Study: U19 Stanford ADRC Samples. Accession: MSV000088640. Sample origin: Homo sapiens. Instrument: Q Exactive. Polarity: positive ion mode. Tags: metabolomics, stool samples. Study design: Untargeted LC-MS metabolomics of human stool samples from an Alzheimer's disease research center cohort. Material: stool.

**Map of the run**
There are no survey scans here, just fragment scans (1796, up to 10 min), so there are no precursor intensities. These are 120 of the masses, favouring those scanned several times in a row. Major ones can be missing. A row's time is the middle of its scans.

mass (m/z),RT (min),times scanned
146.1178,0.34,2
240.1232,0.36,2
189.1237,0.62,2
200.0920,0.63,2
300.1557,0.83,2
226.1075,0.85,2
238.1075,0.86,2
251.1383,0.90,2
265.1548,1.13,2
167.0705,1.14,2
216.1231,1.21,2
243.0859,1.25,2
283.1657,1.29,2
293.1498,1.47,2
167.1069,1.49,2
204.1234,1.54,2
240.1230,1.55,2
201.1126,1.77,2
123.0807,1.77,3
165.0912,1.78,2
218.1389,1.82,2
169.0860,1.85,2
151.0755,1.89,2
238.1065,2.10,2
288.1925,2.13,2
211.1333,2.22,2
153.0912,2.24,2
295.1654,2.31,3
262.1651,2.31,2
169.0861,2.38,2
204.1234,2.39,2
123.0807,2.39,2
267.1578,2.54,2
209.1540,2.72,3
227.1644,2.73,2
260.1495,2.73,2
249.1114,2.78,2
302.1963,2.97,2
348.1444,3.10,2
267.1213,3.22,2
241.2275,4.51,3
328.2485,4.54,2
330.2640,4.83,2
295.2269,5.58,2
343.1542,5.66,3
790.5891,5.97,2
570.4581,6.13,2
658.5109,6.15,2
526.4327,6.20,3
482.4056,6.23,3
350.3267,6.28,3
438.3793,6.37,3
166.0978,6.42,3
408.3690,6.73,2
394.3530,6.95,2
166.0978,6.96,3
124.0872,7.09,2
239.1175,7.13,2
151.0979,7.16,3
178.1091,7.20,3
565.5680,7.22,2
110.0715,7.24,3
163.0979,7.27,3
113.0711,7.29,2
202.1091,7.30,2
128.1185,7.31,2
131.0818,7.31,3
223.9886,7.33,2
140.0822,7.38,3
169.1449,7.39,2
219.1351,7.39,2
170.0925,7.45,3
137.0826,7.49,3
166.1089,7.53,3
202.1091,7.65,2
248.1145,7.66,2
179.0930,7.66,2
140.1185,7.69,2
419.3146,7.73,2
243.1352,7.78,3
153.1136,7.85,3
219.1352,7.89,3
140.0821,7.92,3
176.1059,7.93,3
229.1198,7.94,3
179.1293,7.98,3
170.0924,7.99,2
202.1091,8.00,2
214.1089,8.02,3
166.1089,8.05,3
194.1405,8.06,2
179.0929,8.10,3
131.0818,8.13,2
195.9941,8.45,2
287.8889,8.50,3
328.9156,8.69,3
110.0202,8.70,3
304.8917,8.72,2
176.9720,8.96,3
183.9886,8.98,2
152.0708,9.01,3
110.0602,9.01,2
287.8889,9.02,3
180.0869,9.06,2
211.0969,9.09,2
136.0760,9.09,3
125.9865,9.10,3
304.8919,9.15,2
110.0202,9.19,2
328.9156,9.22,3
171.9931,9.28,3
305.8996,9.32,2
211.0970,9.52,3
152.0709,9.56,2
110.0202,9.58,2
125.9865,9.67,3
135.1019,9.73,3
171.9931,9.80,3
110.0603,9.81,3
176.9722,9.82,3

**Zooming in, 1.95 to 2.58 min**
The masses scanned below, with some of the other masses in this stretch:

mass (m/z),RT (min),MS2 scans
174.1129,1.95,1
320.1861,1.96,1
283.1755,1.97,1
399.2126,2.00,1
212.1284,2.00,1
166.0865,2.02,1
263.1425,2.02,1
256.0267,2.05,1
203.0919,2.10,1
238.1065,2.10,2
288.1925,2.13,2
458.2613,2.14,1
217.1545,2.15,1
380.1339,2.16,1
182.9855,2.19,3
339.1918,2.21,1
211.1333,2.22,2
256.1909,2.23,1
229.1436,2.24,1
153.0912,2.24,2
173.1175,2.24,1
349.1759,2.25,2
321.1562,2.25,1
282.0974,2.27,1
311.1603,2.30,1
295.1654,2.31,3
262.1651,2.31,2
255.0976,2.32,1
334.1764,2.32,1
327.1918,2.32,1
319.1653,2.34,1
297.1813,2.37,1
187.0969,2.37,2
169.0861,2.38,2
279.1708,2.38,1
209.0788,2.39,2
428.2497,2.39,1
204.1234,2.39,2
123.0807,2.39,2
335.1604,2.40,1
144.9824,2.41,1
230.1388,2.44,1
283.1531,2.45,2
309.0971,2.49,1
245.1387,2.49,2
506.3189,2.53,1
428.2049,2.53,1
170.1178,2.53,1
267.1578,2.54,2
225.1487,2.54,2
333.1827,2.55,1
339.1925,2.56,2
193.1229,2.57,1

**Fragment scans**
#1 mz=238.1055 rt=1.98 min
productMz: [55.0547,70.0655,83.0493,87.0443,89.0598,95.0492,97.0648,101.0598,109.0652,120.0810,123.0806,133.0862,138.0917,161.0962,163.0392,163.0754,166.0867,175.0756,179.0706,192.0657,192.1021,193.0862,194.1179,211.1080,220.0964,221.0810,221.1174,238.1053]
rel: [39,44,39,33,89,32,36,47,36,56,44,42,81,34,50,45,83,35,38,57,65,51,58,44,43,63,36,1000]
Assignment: Likely formula C10H17NO4 ([M+Na]+, ion C10H17NNaO4+). This ion alone may not settle the call. Estimated probability 0.85.
Peak formulas, by exact mass: m/z 238.1053 precursor | m/z 179.0706 C10H11O3+ | m/z 166.0867 C9H12NO2+ | m/z 163.0754 C10H11O2+ | m/z 138.0917 C8H12NO+ (C2H5NaO3 lost) | m/z 133.0862 C6H13O3+ (C4H4NNaO lost) | m/z 123.0806 C8H11O+ (C2H6NNaO3 lost) | m/z 120.0810 C8H10N+ | m/z 109.0652 C7H9O+ (C3H8NNaO3 lost) | m/z 101.0598 C5H9O2+ (C5H8NNaO2 lost) | m/z 97.0648 C6H9O+ (C4H8NNaO3 lost) | m/z 95.0492 C6H7O+ (C4H10NNaO3 lost) | m/z 89.0598 C4H9O2+ (C6H8NNaO2 lost) | m/z 87.0443 C4H7O2+ (C6H10NNaO2 lost) | m/z 83.0493 C5H7O+ (C5H10NNaO3 lost) | m/z 70.0655 C4H8N+ (C6H9NaO4 lost) | m/z 55.0547 C4H7+ (C6H10NNaO4 lost)

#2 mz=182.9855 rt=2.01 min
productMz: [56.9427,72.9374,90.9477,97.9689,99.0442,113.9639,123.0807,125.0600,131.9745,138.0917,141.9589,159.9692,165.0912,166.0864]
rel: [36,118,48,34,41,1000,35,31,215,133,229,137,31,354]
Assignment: Reads as inorganic or metal-containing ion. Estimated probability 0.80.

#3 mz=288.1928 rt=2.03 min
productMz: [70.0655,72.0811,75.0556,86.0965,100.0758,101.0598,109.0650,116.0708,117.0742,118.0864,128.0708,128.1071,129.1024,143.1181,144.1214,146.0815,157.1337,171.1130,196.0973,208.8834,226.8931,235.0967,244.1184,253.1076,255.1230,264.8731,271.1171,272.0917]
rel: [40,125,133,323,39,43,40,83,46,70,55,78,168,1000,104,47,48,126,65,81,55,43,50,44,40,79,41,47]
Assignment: Likely formula C13H25N3O4 ([M+H]+, ion C13H26N3O4+). Estimated probability 0.87.
Peak formulas, by exact mass: m/z 196.0973 C10H14NO3+ | m/z 171.1130 C8H15N2O2+ (C5H11NO2 lost) | m/z 157.1337 C8H17N2O+ (C5H9NO3 lost) | m/z 146.0815 C6H12NO3+ (C7H14N2O lost) | m/z 143.1181 C7H15N2O+ (C6H11NO3 lost) | m/z 129.1024 C6H13N2O+ (C7H13NO3 lost) | m/z 128.1071 C7H14NO+ (C6H12N2O3 lost) | m/z 128.0708 C6H10NO2+ (C7H16N2O2 lost) | m/z 118.0864 C5H12NO2+ (C8H14N2O2 lost) | m/z 116.0708 C5H10NO2+ (C8H16N2O2 lost) | m/z 101.0598 C5H9O2+ (C8H17N3O2 lost) | m/z 86.0965 C5H12N+ | m/z 75.0556 C2H7N2O+ | m/z 72.0811 C4H10N+

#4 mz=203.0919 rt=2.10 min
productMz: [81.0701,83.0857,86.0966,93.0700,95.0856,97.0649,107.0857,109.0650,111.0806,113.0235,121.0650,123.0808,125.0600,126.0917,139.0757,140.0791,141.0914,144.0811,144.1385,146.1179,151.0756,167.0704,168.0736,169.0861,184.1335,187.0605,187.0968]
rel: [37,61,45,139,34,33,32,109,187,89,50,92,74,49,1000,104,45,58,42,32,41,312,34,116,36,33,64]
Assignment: Composition C9H15O5+; not identified further. Estimated probability 1.00.
Peak formulas, by exact mass: m/z 167.0704 C9H11O3+ (2 H2O lost) | m/z 141.0914 C8H13O2+ (CH2O3 lost) | m/z 139.0757 C8H11O2+ (CH2O2 + H2O lost) | m/z 125.0600 C7H9O2+ (C2H6O3 lost) | m/z 123.0808 C8H11O+ (CH4O4 lost) | m/z 121.0650 C8H9O+ | m/z 113.0235 C5H5O3+ (C4H10O2 lost) | m/z 111.0806 C7H11O+ (C2H4O4 lost) | m/z 109.0650 C7H9O+ (C2H6O4 lost) | m/z 93.0700 C7H9+ (C2H6O5 lost) | m/z 83.0857 C6H11+ (C3H4O5 lost)

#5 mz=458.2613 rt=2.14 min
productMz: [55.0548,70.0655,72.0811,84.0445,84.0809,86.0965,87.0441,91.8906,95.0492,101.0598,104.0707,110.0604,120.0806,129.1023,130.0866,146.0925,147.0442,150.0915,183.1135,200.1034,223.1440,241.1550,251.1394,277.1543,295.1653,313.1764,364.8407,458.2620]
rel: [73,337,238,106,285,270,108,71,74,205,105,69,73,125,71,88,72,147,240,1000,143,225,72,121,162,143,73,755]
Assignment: Best ion formula, uncertain: C20H36N5O7+. Estimated probability 0.59.
Peak formulas, by exact mass: m/z 458.2620 precursor | m/z 313.1764 C15H25N2O5+ (C5H11N3O2 lost) | m/z 295.1653 C15H23N2O4+ (C5H13N3O3 lost) | m/z 277.1543 C15H21N2O3+ (C5H15N3O4 lost) | m/z 251.1394 C13H19N2O3+ | m/z 241.1550 C12H21N2O3+ | m/z 223.1440 C12H19N2O2+ | m/z 200.1034 C8H14N3O3+ | m/z 183.1135 C9H15N2O2+ | m/z 150.0915 C9H12NO+ | m/z 147.0442 C9H7O2+ | m/z 146.0925 C5H12N3O2+ | m/z 130.0866 C6H12NO2+ | m/z 129.1023 C6H13N2O+ | m/z 120.0806 C8H10N+ | m/z 110.0604 C6H8NO+ | m/z 104.0707 C4H10NO2+ | m/z 101.0598 C5H9O2+ | m/z 95.0492 C6H7O+ | m/z 87.0441 C4H7O2+ | m/z 86.0965 C5H12N+ | m/z 84.0809 C5H10N+ | m/z 84.0445 C4H6NO+ | m/z 72.0811 C4H10N+ | m/z 70.0655 C4H8N+ | m/z 55.0548 C4H7+

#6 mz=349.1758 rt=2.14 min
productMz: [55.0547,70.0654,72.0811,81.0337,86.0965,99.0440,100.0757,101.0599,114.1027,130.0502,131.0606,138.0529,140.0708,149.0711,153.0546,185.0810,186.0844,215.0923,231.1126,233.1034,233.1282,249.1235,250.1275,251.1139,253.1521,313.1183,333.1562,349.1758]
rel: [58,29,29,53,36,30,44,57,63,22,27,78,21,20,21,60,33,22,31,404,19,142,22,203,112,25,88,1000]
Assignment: Best ion formula, uncertain: C18H25N2O5+. This scan alone may not settle the call.

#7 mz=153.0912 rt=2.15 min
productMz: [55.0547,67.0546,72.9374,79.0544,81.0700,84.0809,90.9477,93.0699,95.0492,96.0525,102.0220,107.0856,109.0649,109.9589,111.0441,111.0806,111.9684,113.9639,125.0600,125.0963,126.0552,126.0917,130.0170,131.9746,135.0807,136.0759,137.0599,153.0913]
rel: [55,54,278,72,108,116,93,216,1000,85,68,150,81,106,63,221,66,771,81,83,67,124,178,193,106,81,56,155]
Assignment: Neutral losses: H2O to 135.0807, C2H2O to 111.0806, CH2O2 to 107.0856, C2H4O2 to 93.0699. By mass alone: 135.0807 C9H11O+, 125.0963 C8H13O+, 125.0600 C7H9O2+, 111.0806 C7H11O+, 111.0441 C6H7O2+, 109.0649 C7H9O+, 107.0856 C8H11+, 95.0492 C6H7O+, 93.0699 C7H9+, 84.0809 C5H10N+, 81.0700 C6H9+, 79.0544 C6H7+, 67.0546 C5H7+, 55.0547 C4H7+.

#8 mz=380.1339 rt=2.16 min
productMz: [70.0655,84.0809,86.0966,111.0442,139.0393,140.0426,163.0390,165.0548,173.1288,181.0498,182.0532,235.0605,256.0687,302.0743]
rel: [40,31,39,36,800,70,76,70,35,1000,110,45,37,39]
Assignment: Likely formula C18H18O8 ([M+NH4]+, ion C18H22NO8+). Estimated probability 0.97.
Peak formulas, by exact mass: m/z 235.0605 C12H11O5+ (C6H11NO3 lost) | m/z 181.0498 C9H9O4+ (C9H13NO4 lost) | m/z 165.0548 C9H9O3+ | m/z 163.0390 C9H7O3+ | m/z 139.0393 C7H7O3+

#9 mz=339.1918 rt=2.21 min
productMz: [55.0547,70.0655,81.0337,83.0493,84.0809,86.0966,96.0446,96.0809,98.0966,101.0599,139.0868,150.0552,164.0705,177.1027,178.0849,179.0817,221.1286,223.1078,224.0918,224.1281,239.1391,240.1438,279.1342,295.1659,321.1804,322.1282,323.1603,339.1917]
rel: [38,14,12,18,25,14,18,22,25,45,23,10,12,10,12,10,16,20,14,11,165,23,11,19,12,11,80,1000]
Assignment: Best ion formula, uncertain: C17H27N2O5+. Estimated probability 0.81.
Peak formulas, by exact mass: m/z 339.1917 precursor | m/z 323.1603 C16H23N2O5+ (CH4 lost) | m/z 321.1804 C17H25N2O4+ (H2O lost) | m/z 295.1659 C15H23N2O4+ (C2H4O lost) | m/z 279.1342 C14H19N2O4+ (C3H8O lost) | m/z 239.1391 C12H19N2O3+ (C5H8O2 lost) | m/z 224.1281 C12H18NO3+ (C5H9NO2 lost) | m/z 224.0918 C11H14NO4+ (C6H13NO lost) | m/z 223.1078 C11H15N2O3+ (C6H12O2 lost) | m/z 221.1286 C12H17N2O2+ (C5H10O3 lost) | m/z 179.0817 C9H11N2O2+ (C8H16O3 lost) | m/z 177.1027 C10H13N2O+ (C7H14O4 lost) | m/z 164.0705 C9H10NO2+ (C8H17NO3 lost) | m/z 150.0552 C8H8NO2+ (C9H19NO3 lost) | m/z 139.0868 C7H11N2O+ | m/z 101.0599 C5H9O2+ | m/z 98.0966 C6H12N+ | m/z 96.0809 C6H10N+ | m/z 96.0446 C5H6NO+ | m/z 86.0966 C5H12N+ | m/z 84.0809 C5H10N+ | m/z 83.0493 C5H7O+ | m/z 81.0337 C5H5O+ | m/z 70.0655 C4H8N+ | m/z 55.0547 C4H7+

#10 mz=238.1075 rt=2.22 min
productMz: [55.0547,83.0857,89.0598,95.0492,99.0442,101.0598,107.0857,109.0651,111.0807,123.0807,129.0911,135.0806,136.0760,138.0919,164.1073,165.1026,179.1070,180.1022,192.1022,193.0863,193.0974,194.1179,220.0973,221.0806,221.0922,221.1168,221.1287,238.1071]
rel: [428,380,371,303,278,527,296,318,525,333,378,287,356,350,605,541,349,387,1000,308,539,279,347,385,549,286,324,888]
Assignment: Likely formula C12H15NO4 ([M+H]+, ion C12H16NO4+). Estimated probability 0.84.
Peak formulas, by exact mass: m/z 238.1071 precursor | m/z 221.0806 C12H13O4+ (NH3 lost) | m/z 220.0973 C12H14NO3+ (H2O lost) | m/z 194.1179 C11H16NO2+ (CO2 lost) | m/z 193.0863 C11H13O3+ (CH3NO lost) | m/z 192.1022 C11H14NO2+ (CH2O2 lost) | m/z 180.1022 C10H14NO2+ (C2H2O2 lost) | m/z 179.1070 C11H15O2+ (CHNO2 lost) | m/z 164.1073 C10H14NO+ (C2H2O3 lost) | m/z 138.0919 C8H12NO+ (C4H4O3 lost) | m/z 136.0760 C8H10NO+ (C4H6O3 lost) | m/z 135.0806 C9H11O+ (C3H5NO3 lost) | m/z 129.0911 C7H13O2+ (C5H3NO2 lost) | m/z 123.0807 C8H11O+ (C4H5NO3 lost) | m/z 111.0807 C7H11O+ (C5H5NO3 lost) | m/z 109.0651 C7H9O+ (C5H7NO3 lost) | m/z 107.0857 C8H11+ (C4H5NO4 lost) | m/z 101.0598 C5H9O2+ (C7H7NO2 lost) | m/z 99.0442 C5H7O2+ (C7H9NO2 lost) | m/z 95.0492 C6H7O+ (C6H9NO3 lost) | m/z 89.0598 C4H9O2+ (C8H7NO2 lost) | m/z 83.0857 C6H11+ (C6H5NO4 lost) | m/z 55.0547 C4H7+ (C8H9NO4 lost)

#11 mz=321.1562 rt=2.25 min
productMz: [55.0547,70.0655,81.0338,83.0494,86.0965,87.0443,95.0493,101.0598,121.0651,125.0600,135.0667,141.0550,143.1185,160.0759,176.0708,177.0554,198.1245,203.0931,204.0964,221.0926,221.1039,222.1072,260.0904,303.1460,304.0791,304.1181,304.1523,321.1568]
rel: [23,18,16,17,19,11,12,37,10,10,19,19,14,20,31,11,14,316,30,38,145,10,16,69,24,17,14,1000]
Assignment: Level 4: C15H20N4O4 | [M+H]+.
Peak formulas, by exact mass: m/z 321.1568 precursor | m/z 303.1460 C15H19N4O3+ (H2O lost) | m/z 221.1039 C10H13N4O2+ (C5H8O2 lost) | m/z 221.0926 C11H13N2O3+ (C4H8N2O lost) | m/z 203.0931 C10H11N4O+ (C5H10O3 lost) | m/z 198.1245 C9H16N3O2+ (C6H5NO2 lost) | m/z 176.0708 C10H10NO2+ (C5H11N3O2 lost) | m/z 160.0759 C10H10NO+ (C5H11N3O3 lost) | m/z 143.1185 C7H15N2O+ (C8H6N2O3 lost) | m/z 141.0550 C7H9O3+ (C8H12N4O lost) | m/z 135.0667 C6H7N4+ (C9H14O4 lost) | m/z 101.0598 C5H9O2+ | m/z 86.0965 C5H12N+ | m/z 83.0494 C5H7O+ | m/z 81.0338 C5H5O+ | m/z 70.0655 C4H8N+ | m/z 55.0547 C4H7+

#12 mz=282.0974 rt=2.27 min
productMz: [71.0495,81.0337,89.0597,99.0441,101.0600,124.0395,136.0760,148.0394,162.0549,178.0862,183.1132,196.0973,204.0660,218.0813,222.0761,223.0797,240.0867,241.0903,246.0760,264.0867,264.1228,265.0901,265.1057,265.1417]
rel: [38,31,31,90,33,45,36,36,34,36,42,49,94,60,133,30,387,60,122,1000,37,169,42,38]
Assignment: Likely formula C13H15NO6 ([M+H]+, ion C13H16NO6+). Estimated probability 0.86.
Peak formulas, by exact mass: m/z 264.0867 C13H14NO5+ (H2O lost) | m/z 246.0760 C13H12NO4+ (2 H2O lost) | m/z 240.0867 C11H14NO5+ (C2H2O lost) | m/z 222.0761 C11H12NO4+ (C2H4O2 lost) | m/z 218.0813 C12H12NO3+ (CH2O2 + H2O lost) | m/z 204.0660 C11H10NO3+ (C2H6O3 lost) | m/z 196.0973 C10H14NO3+ (C3H2O3 lost) | m/z 124.0395 C6H6NO2+ (C7H10O4 lost) | m/z 99.0441 C5H7O2+ (C8H9NO4 lost)

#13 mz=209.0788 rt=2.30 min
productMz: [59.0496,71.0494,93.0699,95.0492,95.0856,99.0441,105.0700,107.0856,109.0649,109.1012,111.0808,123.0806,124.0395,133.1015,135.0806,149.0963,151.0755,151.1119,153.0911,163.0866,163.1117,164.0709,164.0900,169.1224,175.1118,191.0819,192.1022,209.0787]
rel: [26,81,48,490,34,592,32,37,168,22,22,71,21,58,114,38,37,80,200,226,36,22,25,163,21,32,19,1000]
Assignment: By mass alone: 123.0806 C8H11O+, 109.0649 C7H9O+, 107.0856 C8H11+, 99.0441 C5H7O2+, 95.0856 C7H11+, 95.0492 C6H7O+, 93.0699 C7H9+, 71.0494 C4H7O+.

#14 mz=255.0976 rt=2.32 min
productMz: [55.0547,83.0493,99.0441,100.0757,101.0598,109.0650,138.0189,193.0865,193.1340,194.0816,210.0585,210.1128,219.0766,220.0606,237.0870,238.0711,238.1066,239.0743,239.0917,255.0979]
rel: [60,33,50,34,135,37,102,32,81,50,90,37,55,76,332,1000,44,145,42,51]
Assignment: Composition C11H15N2O5+; not identified further. Estimated probability 1.00.
Peak formulas, by exact mass: m/z 255.0979 precursor | m/z 238.0711 C11H12NO5+ (NH3 lost) | m/z 237.0870 C11H13N2O4+ (H2O lost) | m/z 220.0606 C11H10NO4+ (H2O + NH3 lost) | m/z 219.0766 C11H11N2O3+ (2 H2O lost) | m/z 194.0816 C10H12NO3+ (CH3NO2 lost) | m/z 138.0189 C6H4NO3+ (C5H11NO2 lost) | m/z 101.0598 C5H9O2+ (C6H6N2O3 lost) | m/z 99.0441 C5H7O2+ (C6H8N2O3 lost) | m/z 55.0547 C4H7+

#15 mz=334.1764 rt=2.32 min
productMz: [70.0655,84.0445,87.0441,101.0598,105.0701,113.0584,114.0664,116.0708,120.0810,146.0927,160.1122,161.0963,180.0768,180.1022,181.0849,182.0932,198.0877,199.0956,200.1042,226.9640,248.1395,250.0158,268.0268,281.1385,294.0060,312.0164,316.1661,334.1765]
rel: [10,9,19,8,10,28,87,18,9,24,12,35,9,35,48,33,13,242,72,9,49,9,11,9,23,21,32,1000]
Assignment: Best ion formula, uncertain: C17H24N3O4+. Estimated probability 0.64.
Peak formulas, by exact mass: m/z 334.1765 precursor | m/z 316.1661 C17H22N3O3+ (H2O lost) | m/z 248.1395 C13H18N3O2+ (C4H6O2 lost) | m/z 200.1042 C8H14N3O3+ (C9H10O lost) | m/z 199.0956 C8H13N3O3+• | m/z 198.0877 C8H12N3O3+ (C9H12O lost) | m/z 182.0932 C8H12N3O2+ (C9H12O2 lost) | m/z 181.0849 C8H11N3O2+• | m/z 180.1022 C10H14NO2+ (C7H10N2O2 lost) | m/z 161.0963 C11H13O+ (C6H11N3O3 lost) | m/z 160.1122 C11H14N+ (C6H10N2O4 lost) | m/z 146.0927 C5H12N3O2+ (C12H12O2 lost) | m/z 114.0664 C4H8N3O+ | m/z 105.0701 C8H9+ | m/z 87.0441 C4H7O2+ | m/z 70.0655 C4H8N+

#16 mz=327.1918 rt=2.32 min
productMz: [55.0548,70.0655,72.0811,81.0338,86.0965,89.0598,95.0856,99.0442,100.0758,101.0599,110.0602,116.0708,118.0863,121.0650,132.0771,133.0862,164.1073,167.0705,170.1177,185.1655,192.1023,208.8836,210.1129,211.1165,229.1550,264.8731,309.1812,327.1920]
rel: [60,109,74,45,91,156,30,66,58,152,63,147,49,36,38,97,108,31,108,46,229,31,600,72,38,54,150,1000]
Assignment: Likely formula C16H26N2O5 ([M+H]+, ion C16H27N2O5+). Estimated probability 0.71. Likely class: Carboxylic acids and derivatives.
Peak formulas, by exact mass: m/z 327.1920 precursor | m/z 309.1812 C16H25N2O4+ (H2O lost) | m/z 229.1550 C11H21N2O3+ (C5H6O2 lost) | m/z 210.1129 C11H16NO3+ (C5H11NO2 lost) | m/z 192.1023 C11H14NO2+ (C5H13NO3 lost) | m/z 185.1655 C10H21N2O+ (C6H6O4 lost) | m/z 170.1177 C9H16NO2+ (C7H11NO3 lost) | m/z 167.0705 C9H11O3+ (C7H16N2O2 lost) | m/z 164.1073 C10H14NO+ (C6H13NO4 lost) | m/z 133.0862 C6H13O3+ (C10H14N2O2 lost) | m/z 121.0650 C8H9O+ | m/z 118.0863 C5H12NO2+ | m/z 116.0708 C5H10NO2+ | m/z 110.0602 C6H8NO+ | m/z 101.0599 C5H9O2+ | m/z 100.0758 C5H10NO+ | m/z 99.0442 C5H7O2+ | m/z 95.0856 C7H11+ | m/z 89.0598 C4H9O2+ | m/z 86.0965 C5H12N+ | m/z 81.0338 C5H5O+ | m/z 72.0811 C4H10N+ | m/z 70.0655 C4H8N+ | m/z 55.0548 C4H7+

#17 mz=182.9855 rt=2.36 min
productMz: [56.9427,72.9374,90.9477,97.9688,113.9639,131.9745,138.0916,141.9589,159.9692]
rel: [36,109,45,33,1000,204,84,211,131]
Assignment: Reads as inorganic or metal-containing ion. Estimated probability 0.80.

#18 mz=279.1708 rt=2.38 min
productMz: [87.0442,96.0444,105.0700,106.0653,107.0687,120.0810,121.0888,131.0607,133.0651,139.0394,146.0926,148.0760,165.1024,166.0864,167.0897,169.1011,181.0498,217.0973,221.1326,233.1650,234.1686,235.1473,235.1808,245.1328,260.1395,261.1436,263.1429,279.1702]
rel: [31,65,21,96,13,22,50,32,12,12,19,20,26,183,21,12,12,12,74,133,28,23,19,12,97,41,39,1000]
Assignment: Likely formula C15H22N2O3 ([M+H]+, ion C15H23N2O3+). Estimated probability 0.84.
Peak formulas, by exact mass: m/z 279.1702 precursor | m/z 235.1808 C14H23N2O+ (CO2 lost) | m/z 233.1650 C14H21N2O+ (CH2O2 lost) | m/z 217.0973 C12H13N2O2+ | m/z 169.1011 C13H13+ | m/z 166.0864 C9H12NO2+ (C6H11NO lost) | m/z 165.1024 C9H13N2O+ (C6H10O2 lost) | m/z 148.0760 C9H10NO+ (C6H13NO2 lost) | m/z 139.0394 C7H7O3+ (C8H16N2 lost) | m/z 133.0651 C9H9O+ (C6H14N2O2 lost) | m/z 131.0607 C8H7N2+ (C7H16O3 lost) | m/z 121.0888 C8H11N+• | m/z 120.0810 C8H10N+ (C7H13NO3 lost) | m/z 106.0653 C7H8N+ (C8H15NO3 lost) | m/z 105.0700 C8H9+ (C7H14N2O3 lost) | m/z 96.0444 C5H6NO+ (C10H17NO2 lost) | m/z 87.0442 C4H7O2+ (C11H16N2O lost)

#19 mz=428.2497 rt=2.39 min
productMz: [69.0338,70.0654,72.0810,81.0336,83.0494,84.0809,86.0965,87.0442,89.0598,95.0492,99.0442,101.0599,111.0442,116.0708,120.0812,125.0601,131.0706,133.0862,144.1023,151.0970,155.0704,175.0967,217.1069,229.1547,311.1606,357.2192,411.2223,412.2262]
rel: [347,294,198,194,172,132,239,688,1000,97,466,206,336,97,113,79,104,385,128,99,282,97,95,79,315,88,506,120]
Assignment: Composition C18H38NO10+; not identified further. Estimated probability 0.94.
Peak formulas, by exact mass: m/z 411.2223 C18H35O10+ (NH3 lost) | m/z 217.1069 C10H17O5+ | m/z 175.0967 C8H15O4+ | m/z 155.0704 C8H11O3+ | m/z 151.0970 C6H15O4+ | m/z 133.0862 C6H13O3+ | m/z 131.0706 C6H11O3+ | m/z 125.0601 C7H9O2+ | m/z 111.0442 C6H7O2+ | m/z 101.0599 C5H9O2+ | m/z 99.0442 C5H7O2+ | m/z 95.0492 C6H7O+ | m/z 89.0598 C4H9O2+ | m/z 87.0442 C4H7O2+ | m/z 83.0494 C5H7O+ | m/z 81.0336 C5H5O+ | m/z 69.0338 C4H5O+

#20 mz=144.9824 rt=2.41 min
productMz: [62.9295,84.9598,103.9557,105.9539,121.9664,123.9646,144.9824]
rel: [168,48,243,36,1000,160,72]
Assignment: Reads as inorganic or metal-containing ion. Estimated probability 0.80.

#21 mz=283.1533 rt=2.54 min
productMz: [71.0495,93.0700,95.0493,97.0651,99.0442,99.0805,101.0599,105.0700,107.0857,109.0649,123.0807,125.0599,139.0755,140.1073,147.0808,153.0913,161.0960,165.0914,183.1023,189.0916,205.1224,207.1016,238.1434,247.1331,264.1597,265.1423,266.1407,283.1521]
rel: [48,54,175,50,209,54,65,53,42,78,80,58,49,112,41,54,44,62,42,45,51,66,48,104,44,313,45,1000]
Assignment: Neutral losses: H2O to 265.1423, 2 H2O to 247.1331. By mass alone: 165.0914 C10H13O2+, 140.1073 C8H14NO+, 125.0599 C7H9O2+, 123.0807 C8H11O+, 109.0649 C7H9O+, 107.0857 C8H11+, 105.0700 C8H9+, 101.0599 C5H9O2+, 99.0805 C6H11O+, 99.0442 C5H7O2+, 97.0651 C6H9O+, 95.0493 C6H7O+, 93.0700 C7H9+, 71.0495 C4H7O+.

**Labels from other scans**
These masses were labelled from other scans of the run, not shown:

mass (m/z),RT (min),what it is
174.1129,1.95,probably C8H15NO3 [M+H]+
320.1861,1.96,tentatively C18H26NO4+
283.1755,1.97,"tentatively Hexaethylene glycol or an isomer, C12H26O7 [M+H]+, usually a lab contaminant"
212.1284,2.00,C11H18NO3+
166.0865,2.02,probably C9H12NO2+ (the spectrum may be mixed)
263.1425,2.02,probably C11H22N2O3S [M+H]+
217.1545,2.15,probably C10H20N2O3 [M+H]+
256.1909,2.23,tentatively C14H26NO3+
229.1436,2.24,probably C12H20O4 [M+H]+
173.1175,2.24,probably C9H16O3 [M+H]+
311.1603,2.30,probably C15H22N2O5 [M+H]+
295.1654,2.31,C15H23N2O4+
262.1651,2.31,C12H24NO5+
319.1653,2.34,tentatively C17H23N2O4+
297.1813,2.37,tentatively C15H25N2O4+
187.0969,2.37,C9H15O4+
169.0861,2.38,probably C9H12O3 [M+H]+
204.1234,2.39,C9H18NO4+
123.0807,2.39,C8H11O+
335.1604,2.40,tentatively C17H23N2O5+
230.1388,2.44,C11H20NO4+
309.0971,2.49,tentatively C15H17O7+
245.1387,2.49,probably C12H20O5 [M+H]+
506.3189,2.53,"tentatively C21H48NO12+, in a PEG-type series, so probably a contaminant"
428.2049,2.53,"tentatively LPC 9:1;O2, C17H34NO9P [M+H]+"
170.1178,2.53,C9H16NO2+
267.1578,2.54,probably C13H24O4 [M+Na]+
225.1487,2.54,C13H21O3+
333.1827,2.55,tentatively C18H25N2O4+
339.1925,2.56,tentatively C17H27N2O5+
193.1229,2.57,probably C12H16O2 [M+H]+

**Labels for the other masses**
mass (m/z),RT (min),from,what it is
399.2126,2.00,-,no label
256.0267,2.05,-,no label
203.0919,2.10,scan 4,C9H15O5+
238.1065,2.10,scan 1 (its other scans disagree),probably C10H17NO4 [M+Na]+
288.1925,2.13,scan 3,probably C13H25N3O4 [M+H]+
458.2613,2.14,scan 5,tentatively C20H36N5O7+
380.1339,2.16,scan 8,probably C18H18O8 [M+NH4]+
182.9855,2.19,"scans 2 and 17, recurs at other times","probably an inorganic or metal-containing ion (perhaps background, or a peak's tail)"
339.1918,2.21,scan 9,tentatively C17H27N2O5+
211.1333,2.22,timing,probably [M+H-H2O]+ of the molecule that gives 229.1436 (C12H20O4)
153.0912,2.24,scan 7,no label
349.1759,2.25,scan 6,tentatively C18H25N2O5+
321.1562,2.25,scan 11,probably C15H20N4O4 [M+H]+
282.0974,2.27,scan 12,probably C13H15NO6 [M+H]+
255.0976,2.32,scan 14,C11H15N2O5+
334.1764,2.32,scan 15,tentatively C17H24N3O4+
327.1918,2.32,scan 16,probably C16H26N2O5 [M+H]+
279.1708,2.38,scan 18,probably C15H22N2O3 [M+H]+
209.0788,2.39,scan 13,no label
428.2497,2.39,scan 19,"C18H38NO10+, in a PEG-type series, so probably a contaminant"
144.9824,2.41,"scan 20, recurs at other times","probably an inorganic or metal-containing ion (perhaps background, or a peak's tail)"
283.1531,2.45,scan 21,no label

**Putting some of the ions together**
- At 2.24 min, 2 masses probably come from one molecule, C12H20O4: 229.1436 [M+H]+ and 211.1333 [M+H-H2O]+.